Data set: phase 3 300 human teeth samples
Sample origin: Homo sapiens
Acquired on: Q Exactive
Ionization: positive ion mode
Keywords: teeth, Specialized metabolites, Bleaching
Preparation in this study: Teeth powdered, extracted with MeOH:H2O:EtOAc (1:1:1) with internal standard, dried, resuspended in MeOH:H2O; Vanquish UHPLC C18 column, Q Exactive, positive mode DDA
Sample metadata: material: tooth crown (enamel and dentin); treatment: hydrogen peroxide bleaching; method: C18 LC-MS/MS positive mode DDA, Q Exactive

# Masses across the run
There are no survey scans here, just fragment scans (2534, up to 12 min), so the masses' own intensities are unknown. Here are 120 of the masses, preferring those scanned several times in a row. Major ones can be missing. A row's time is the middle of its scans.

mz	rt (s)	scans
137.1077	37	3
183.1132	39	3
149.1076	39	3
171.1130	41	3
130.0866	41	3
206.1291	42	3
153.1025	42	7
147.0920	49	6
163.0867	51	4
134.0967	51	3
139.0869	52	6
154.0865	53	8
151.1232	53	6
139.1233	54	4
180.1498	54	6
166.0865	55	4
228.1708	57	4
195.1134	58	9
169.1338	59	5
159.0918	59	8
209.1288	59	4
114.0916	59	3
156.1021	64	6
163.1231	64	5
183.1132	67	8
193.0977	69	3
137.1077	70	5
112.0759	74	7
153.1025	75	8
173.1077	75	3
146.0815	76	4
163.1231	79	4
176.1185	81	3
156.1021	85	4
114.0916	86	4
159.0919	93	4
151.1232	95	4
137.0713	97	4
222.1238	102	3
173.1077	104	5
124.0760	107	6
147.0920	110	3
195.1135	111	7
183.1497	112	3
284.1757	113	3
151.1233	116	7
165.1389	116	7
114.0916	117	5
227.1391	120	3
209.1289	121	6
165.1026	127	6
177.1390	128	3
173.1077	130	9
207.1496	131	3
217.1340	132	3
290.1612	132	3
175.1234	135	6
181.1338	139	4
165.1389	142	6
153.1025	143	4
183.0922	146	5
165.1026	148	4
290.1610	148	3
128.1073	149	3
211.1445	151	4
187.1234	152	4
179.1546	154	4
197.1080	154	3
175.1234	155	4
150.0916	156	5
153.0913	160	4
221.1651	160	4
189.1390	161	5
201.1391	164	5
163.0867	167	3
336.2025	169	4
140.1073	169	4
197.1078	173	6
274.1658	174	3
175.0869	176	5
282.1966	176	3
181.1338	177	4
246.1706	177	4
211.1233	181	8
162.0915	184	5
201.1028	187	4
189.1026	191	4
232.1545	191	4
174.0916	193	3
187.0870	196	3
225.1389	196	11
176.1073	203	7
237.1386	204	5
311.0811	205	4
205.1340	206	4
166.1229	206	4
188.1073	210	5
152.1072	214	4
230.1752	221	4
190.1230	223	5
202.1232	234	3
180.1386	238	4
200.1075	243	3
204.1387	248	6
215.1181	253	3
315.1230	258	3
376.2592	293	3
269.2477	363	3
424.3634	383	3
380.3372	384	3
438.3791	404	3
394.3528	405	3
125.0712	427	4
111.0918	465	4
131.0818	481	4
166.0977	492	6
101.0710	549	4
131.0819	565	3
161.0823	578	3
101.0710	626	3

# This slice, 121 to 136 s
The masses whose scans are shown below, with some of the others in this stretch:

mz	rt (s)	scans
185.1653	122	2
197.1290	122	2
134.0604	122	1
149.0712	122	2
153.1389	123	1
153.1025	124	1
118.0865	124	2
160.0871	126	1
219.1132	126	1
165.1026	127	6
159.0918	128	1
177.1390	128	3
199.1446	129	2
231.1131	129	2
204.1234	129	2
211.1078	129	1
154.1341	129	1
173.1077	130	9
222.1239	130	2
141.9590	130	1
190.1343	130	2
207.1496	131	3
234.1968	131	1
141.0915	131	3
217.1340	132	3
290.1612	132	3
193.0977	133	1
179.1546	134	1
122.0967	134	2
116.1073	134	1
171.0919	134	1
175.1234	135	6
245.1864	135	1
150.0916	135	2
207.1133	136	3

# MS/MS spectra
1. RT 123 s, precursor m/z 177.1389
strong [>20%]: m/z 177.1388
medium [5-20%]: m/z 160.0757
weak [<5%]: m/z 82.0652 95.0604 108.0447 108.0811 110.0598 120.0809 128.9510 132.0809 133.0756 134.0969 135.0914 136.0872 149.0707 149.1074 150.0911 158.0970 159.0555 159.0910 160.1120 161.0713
Ion C11H17N2+, likely [M+H]+ of C11H16N2; structure open.

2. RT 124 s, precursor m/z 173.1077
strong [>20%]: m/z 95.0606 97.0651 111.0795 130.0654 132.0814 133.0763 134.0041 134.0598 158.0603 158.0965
Tentative composition C11H13N2+. A better scan would help confirm this. Some main peaks are unassigned, so the spectrum may be mixed.

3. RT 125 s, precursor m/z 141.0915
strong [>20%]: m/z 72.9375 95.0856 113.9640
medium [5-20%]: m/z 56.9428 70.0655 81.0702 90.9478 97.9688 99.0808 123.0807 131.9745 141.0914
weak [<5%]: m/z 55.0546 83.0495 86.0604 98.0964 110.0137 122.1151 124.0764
Neutral losses: H2O to 123.0807, CH2O2 to 95.0856. Low-mass fragments fit 123.0807 C8H11O+, 99.0808 C6H11O+, 95.0856 C7H11+, 81.0702 C6H9+, 70.0655 C4H8N+.

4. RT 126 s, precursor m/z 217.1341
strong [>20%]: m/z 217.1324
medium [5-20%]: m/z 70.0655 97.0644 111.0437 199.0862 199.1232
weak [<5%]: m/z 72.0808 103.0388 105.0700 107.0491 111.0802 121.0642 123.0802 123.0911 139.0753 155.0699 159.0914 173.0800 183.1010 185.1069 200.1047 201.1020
Neutral losses: H2O to 199.1232, CH4O to 185.1069. Low-mass fragments fit 123.0802 C8H11O+, 111.0802 C7H11O+, 107.0491 C7H7O+, 105.0700 C8H9+, 72.0808 C4H10N+, 70.0655 C4H8N+. Possible markers: 70.0655 (proline immonium).

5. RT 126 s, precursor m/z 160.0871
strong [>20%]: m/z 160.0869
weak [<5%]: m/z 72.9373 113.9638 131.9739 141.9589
Likely inorganic or metal-containing ion.

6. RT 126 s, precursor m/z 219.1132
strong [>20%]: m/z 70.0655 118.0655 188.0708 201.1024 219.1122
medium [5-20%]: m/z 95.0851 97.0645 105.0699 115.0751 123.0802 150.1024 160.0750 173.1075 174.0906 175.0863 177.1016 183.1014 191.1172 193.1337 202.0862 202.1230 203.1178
Ion C12H15N2O2+, likely [M+H]+ of C12H14N2O2; structure open.
Annotated peaks:
- m/z 70.0655 C4H8N+ (C8H7NO2 lost)
- m/z 95.0851 C7H11+ (C5H4N2O2 lost)
- m/z 97.0645 C6H9O+ (C6H6N2O lost)
- m/z 105.0699 C8H9+ (C4H6N2O2 lost)
- m/z 115.0751 C6H11O2+ (C6H4N2 lost)
- m/z 118.0655 C8H8N+ (C4H7NO2 lost)
- m/z 123.0802 C8H11O+ (C4H4N2O lost)
- m/z 173.1075 C11H13N2+ (CH2O2 lost)
- m/z 175.0863 C10H11N2O+ (C2H4O lost)
- m/z 188.0708 C11H10NO2+ (CH5N lost)
- m/z 201.1024 C12H13N2O+ (H2O lost)
- m/z 202.0862 C12H12NO2+ (NH3 lost)
- m/z 219.1122 C12H15N2O2+ precursor

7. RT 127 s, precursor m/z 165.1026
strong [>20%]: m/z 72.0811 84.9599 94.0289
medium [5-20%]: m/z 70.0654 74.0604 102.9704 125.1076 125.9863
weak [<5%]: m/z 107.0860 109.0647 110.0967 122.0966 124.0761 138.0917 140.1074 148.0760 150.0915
Tentative composition C9H13N2O+.
Annotated peaks:
- m/z 70.0654 C4H8N+ (C5H5NO lost)
- m/z 72.0811 C4H10N+ (C5H3NO lost)
- m/z 74.0604 C3H8NO+ (C6H5N lost)
- m/z 94.0289 C5H4NO+ (C4H9N lost)
- m/z 124.0761 C7H10NO+ (C2H3N lost)
- m/z 148.0760 C9H10NO+ (NH3 lost)

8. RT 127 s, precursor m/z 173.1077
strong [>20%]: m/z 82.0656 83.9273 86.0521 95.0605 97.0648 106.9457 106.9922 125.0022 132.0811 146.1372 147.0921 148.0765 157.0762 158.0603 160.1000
Tentative composition C11H13N2+. A better scan would help confirm this. Some main peaks are unassigned, so the spectrum may be mixed.

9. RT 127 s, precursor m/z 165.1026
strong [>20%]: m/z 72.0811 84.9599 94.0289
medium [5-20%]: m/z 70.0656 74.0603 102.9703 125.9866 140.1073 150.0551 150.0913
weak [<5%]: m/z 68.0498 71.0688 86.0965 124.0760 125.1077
Tentative composition C9H13N2O+. Some main peaks are unassigned, so the spectrum may be mixed.

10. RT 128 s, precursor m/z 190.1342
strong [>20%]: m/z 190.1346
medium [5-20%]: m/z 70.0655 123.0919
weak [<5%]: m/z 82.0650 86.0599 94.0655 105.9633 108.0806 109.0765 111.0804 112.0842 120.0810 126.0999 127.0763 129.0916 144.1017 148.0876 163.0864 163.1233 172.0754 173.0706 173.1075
Ion C11H16N3+, likely [M+H]+ of C11H15N3; structure open. A better scan would help confirm this.
Annotated peaks:
- m/z 70.0655 C4H8N+ (C7H8N2 lost)
- m/z 82.0650 C5H8N+ (C6H8N2 lost)
- m/z 94.0655 C6H8N+ (C5H8N2 lost)
- m/z 108.0806 C7H10N+ (C4H6N2 lost)
- m/z 109.0765 C6H9N2+ (C5H7N lost)
- m/z 120.0810 C8H10N+ (C3H6N2 lost)
- m/z 123.0919 C7H11N2+ (C4H5N lost)
- m/z 148.0876 C8H10N3+ (C3H6 lost)
- m/z 163.1233 C10H15N2+ (HCN lost)
- m/z 173.1075 C11H13N2+ (NH3 lost)
- m/z 190.1346 C11H16N3+ precursor

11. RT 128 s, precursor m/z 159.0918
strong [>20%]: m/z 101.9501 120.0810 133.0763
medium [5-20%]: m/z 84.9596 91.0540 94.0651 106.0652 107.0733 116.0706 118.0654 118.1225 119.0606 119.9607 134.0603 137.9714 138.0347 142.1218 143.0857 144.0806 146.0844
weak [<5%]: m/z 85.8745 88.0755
Ion C10H11N2+, likely [M+H]+ of C10H10N2; structure open.
Structure candidates for C10H10N2 [M+H]+, most likely first:
- 9% 6,7-diazapentacyclo[6.4.0.02,4.03,10.05,9]dodeca-6,11-diene, C1=CC2C3C4N=NC3C3C(C14)C23
- 6% 1,4-dimethyl-2,7-naphthyridine, Cc1cnc(C)c2cnccc12
- 5% 7-methyl-5H-1,4-benzodiazepine, Cc1ccc2c(c1)CN=CC=N2
- 80% not listed
Annotated peaks:
- m/z 91.0540 C7H7+ (C3H4N2 lost)
- m/z 94.0651 C6H8N+ (C4H3N lost)
- m/z 106.0652 C7H8N+ (C3H3N lost)
- m/z 118.0654 C8H8N+ (C2H3N lost)
- m/z 119.0606 C7H7N2+ (C3H4 lost)
- m/z 120.0810 C8H10N+ (C2HN lost)
- m/z 133.0763 C8H9N2+ (C2H2 lost)

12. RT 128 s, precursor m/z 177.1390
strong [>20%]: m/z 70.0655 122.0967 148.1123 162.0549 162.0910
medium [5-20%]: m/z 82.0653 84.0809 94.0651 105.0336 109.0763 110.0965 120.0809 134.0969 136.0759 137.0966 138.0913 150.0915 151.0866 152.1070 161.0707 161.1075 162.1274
Tentative composition C11H17N2+.
Annotated peaks:
- m/z 70.0655 C4H8N+ (C7H9N lost)
- m/z 82.0653 C5H8N+ (C6H9N lost)
- m/z 84.0809 C5H10N+ (C6H7N lost)
- m/z 94.0651 C6H8N+ (C5H9N lost)
- m/z 109.0763 C6H9N2+ (C5H8 lost)
- m/z 110.0965 C7H12N+ (C4H5N lost)
- m/z 120.0809 C8H10N+ (C3H7N lost)
- m/z 122.0967 C8H12N+ (C3H5N lost)
- m/z 134.0969 C9H12N+ (C2H5N lost)
- m/z 148.1123 C10H14N+ (CH3N lost)
- m/z 161.1075 C10H13N2+ (CH4 lost)

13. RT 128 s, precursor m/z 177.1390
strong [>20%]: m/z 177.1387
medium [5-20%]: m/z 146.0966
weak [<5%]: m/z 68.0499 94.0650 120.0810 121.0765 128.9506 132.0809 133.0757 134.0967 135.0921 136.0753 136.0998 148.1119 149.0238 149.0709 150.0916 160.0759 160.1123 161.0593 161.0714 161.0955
Ion C11H17N2+, likely [M+H]+ of C11H16N2; structure open.
Annotated peaks:
- m/z 68.0499 C4H6N+ (C7H11N lost)
- m/z 94.0650 C6H8N+ (C5H9N lost)
- m/z 120.0810 C8H10N+ (C3H7N lost)
- m/z 121.0765 C7H9N2+ (C4H8 lost)
- m/z 132.0809 C9H10N+ (C2H7N lost)
- m/z 133.0757 C8H9N2+ (C3H8 lost)
- m/z 134.0967 C9H12N+ (C2H5N lost)
- m/z 135.0921 C8H11N2+ (C3H6 lost)
- m/z 136.0998 C8H12N2+•
- m/z 146.0966 C10H12N+ (CH5N lost)
- m/z 148.1119 C10H14N+ (CH3N lost)
- m/z 160.1123 C11H14N+ (NH3 lost)
- m/z 177.1387 C11H17N2+ precursor

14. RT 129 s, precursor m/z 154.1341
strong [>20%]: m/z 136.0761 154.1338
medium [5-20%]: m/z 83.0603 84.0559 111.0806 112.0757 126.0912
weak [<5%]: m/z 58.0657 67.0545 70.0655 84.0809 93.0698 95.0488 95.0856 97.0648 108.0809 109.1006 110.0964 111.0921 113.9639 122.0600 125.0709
Tentative composition C8H16N3+.

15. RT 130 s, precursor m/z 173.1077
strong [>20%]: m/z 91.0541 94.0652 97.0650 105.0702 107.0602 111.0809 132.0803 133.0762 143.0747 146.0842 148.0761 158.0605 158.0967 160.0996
Appears at about the same time as scan 10, and together they fit one molecule, C11H15N3, as [M+H]+ there and [M+H-NH3]+ here. The ion is then C11H13N2+.

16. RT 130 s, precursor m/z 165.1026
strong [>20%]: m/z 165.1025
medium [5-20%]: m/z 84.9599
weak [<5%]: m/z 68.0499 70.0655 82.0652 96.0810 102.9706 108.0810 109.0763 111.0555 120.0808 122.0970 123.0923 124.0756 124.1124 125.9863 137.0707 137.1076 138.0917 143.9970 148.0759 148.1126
Tentative composition C9H13N2O+.

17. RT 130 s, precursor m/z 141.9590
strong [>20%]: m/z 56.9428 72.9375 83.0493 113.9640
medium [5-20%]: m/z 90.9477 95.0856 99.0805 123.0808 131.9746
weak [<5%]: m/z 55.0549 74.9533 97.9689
Probably not a sample metabolite as such: iron adduct ion, FeC3H4NO2+.

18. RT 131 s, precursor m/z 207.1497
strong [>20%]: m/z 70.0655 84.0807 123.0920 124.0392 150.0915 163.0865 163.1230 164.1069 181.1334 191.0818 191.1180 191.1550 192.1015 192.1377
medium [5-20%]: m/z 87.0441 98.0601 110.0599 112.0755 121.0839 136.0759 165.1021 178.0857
Composition C12H19N2O+; not identified further. A better scan would help confirm this.
Annotated peaks:
- m/z 70.0655 C4H8N+ (C8H11NO lost)
- m/z 84.0807 C5H10N+ (C7H9NO lost)
- m/z 98.0601 C5H8NO+ (C7H11N lost)
- m/z 110.0599 C6H8NO+ (C6H11N lost)
- m/z 112.0755 C6H10NO+ (C6H9N lost)
- m/z 123.0920 C7H11N2+ (C5H8O lost)
- m/z 136.0759 C8H10NO+ (C4H9N lost)
- m/z 150.0915 C9H12NO+ (C3H7N lost)
- m/z 163.0865 C9H11N2O+ (C3H8 lost)
- m/z 163.1230 C10H15N2+ (C2H4O lost)
- m/z 164.1069 C10H14NO+ (C2H5N lost)
- m/z 165.1021 C9H13N2O+ (C3H6 lost)
- m/z 181.1334 C10H17N2O+ (C2H2 lost)
- m/z 191.1180 C11H15N2O+ (CH4 lost)

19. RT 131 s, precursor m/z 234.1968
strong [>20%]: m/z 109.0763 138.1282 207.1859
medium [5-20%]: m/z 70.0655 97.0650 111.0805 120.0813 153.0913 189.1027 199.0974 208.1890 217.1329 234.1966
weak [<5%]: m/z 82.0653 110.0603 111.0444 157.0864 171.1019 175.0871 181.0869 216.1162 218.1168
Tentative composition C14H24N3+.
Annotated peaks:
- m/z 70.0655 C4H8N+ (C10H16N2 lost)
- m/z 109.0763 C6H9N2+ (C8H15N lost)
- m/z 120.0813 C8H10N+ (C6H14N2 lost)
- m/z 138.1282 C9H16N+ (C5H8N2 lost)
- m/z 207.1859 C13H23N2+ (HCN lost)
- m/z 234.1966 C14H24N3+ precursor

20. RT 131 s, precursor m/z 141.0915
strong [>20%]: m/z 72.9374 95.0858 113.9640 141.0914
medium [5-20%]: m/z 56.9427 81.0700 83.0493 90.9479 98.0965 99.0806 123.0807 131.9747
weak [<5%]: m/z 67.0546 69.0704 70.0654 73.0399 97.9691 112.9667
Ion C8H13O2+, likely [M+H]+ of C8H12O2; structure open. Some main peaks are unassigned, so the spectrum may be mixed.

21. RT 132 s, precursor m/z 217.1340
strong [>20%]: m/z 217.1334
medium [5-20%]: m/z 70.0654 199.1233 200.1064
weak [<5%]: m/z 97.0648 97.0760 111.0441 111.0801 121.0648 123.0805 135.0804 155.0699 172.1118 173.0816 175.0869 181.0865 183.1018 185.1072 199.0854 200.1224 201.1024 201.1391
Ion C13H17N2O+, likely [M+H]+ of C13H16N2O; structure open.
Annotated peaks:
- m/z 70.0654 C4H8N+ (C9H9NO lost)
- m/z 97.0648 C6H9O+ (C7H8N2 lost)
- m/z 97.0760 C5H9N2+ (C8H8O lost)
- m/z 111.0801 C7H11O+ (C6H6N2 lost)
- m/z 121.0648 C8H9O+ (C5H8N2 lost)
- m/z 123.0805 C8H11O+ (C5H6N2 lost)
- m/z 135.0804 C9H11O+ (C4H6N2 lost)
- m/z 172.1118 C12H14N+ (CH3NO lost)
- m/z 175.0869 C10H11N2O+ (C3H6 lost)
- m/z 185.1072 C12H13N2+ (CH4O lost)
- m/z 199.1233 C13H15N2+ (H2O lost)
- m/z 200.1064 C13H14NO+ (NH3 lost)
- m/z 201.1024 C12H13N2O+ (CH4 lost)
- m/z 217.1334 C13H17N2O+ precursor

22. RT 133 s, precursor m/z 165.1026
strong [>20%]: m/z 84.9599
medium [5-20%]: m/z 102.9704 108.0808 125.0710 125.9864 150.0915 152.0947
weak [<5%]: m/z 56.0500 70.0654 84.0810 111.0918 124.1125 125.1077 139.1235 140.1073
Tentative composition C9H13N2O+. A better scan would help confirm this. Some main peaks are unassigned, so the spectrum may be mixed.

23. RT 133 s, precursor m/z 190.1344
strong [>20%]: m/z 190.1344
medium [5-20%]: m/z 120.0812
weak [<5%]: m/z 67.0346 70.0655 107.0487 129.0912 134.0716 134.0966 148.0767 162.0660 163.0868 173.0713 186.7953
Ion C11H16N3+, likely [M+H]+ of C11H15N3; structure open. A better scan would help confirm this.
Annotated peaks:
- m/z 70.0655 C4H8N+ (C7H8N2 lost)
- m/z 107.0487 C5H5N3+•
- m/z 120.0812 C8H10N+ (C3H6N2 lost)
- m/z 134.0716 C7H8N3+ (C4H8 lost)
- m/z 134.0966 C9H12N+ (C2H4N2 lost)
- m/z 190.1344 C11H16N3+ precursor

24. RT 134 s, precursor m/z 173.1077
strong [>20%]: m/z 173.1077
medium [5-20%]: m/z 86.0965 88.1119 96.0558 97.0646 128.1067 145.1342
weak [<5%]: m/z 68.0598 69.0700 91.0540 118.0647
Elutes with scan 10, and together they fit one molecule, C11H15N3, as [M+H]+ there and [M+H-NH3]+ here. So this ion is probably C11H13N2+.

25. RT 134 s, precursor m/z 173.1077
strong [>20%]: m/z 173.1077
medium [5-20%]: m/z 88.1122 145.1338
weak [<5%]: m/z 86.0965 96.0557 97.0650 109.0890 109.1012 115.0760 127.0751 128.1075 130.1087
Appears at about the same time as scan 10, and the two masses fit one molecule, C11H15N3, as [M+H]+ there and [M+H-NH3]+ here. The ion is then C11H13N2+.

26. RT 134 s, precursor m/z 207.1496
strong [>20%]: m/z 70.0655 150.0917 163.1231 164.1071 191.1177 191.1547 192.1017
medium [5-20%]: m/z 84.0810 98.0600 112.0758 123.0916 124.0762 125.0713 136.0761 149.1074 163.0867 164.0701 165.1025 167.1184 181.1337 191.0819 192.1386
Ion C12H19N2O+, likely [M+H]+ of C12H18N2O; structure open. A better scan would help confirm this.
Annotated peaks:
- m/z 70.0655 C4H8N+ (C8H11NO lost)
- m/z 84.0810 C5H10N+ (C7H9NO lost)
- m/z 98.0600 C5H8NO+ (C7H11N lost)
- m/z 112.0758 C6H10NO+ (C6H9N lost)
- m/z 123.0916 C7H11N2+ (C5H8O lost)
- m/z 124.0762 C7H10NO+ (C5H9N lost)
- m/z 125.0713 C6H9N2O+ (C6H10 lost)
- m/z 136.0761 C8H10NO+ (C4H9N lost)
- m/z 149.1074 C9H13N2+ (C3H6O lost)
- m/z 150.0917 C9H12NO+ (C3H7N lost)
- m/z 163.0867 C9H11N2O+ (C3H8 lost)
- m/z 163.1231 C10H15N2+ (C2H4O lost)
- m/z 164.1071 C10H14NO+ (C2H5N lost)
- m/z 165.1025 C9H13N2O+ (C3H6 lost)
- m/z 167.1184 C9H15N2O+ (C3H4 lost)
- m/z 181.1337 C10H17N2O+ (C2H2 lost)
- m/z 191.1177 C11H15N2O+ (CH4 lost)

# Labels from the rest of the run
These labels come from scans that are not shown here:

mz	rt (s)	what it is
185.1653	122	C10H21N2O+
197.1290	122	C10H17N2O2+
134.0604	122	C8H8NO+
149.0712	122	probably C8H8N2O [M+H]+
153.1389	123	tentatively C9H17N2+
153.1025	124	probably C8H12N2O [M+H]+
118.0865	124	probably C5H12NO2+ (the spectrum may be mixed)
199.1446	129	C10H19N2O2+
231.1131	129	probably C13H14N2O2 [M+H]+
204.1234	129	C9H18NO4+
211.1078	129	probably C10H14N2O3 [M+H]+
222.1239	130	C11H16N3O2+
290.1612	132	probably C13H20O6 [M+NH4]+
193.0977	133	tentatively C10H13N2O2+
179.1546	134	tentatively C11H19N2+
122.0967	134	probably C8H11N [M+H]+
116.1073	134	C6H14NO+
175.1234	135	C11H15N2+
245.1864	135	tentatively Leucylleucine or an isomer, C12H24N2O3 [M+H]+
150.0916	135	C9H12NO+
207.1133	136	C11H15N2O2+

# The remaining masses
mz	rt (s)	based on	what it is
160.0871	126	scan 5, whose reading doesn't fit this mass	unlabelled
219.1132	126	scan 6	probably C12H14N2O2 [M+H]+
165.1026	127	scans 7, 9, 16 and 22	tentatively C9H13N2O+
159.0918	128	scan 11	probably C10H10N2 [M+H]+
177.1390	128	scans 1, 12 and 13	probably C11H16N2 [M+H]+
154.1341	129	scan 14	tentatively C8H16N3+
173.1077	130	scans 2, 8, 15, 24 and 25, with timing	probably [M+H-NH3]+ of the molecule that gives 190.1343 (C11H15N3)
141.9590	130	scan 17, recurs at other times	probably an iron adduct ion (perhaps background, or a peak's tail)
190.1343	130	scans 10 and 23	probably C11H15N3 [M+H]+
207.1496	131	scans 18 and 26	probably C12H18N2O [M+H]+
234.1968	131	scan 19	tentatively C14H24N3+
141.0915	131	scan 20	probably C8H12O2 [M+H]+ (the spectrum may be mixed)
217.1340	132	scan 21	probably C13H16N2O [M+H]+
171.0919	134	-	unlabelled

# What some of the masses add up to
- At 130 s, 2 masses probably come from one molecule, C11H15N3: 190.1343 [M+H]+ and 173.1077 [M+H-NH3]+.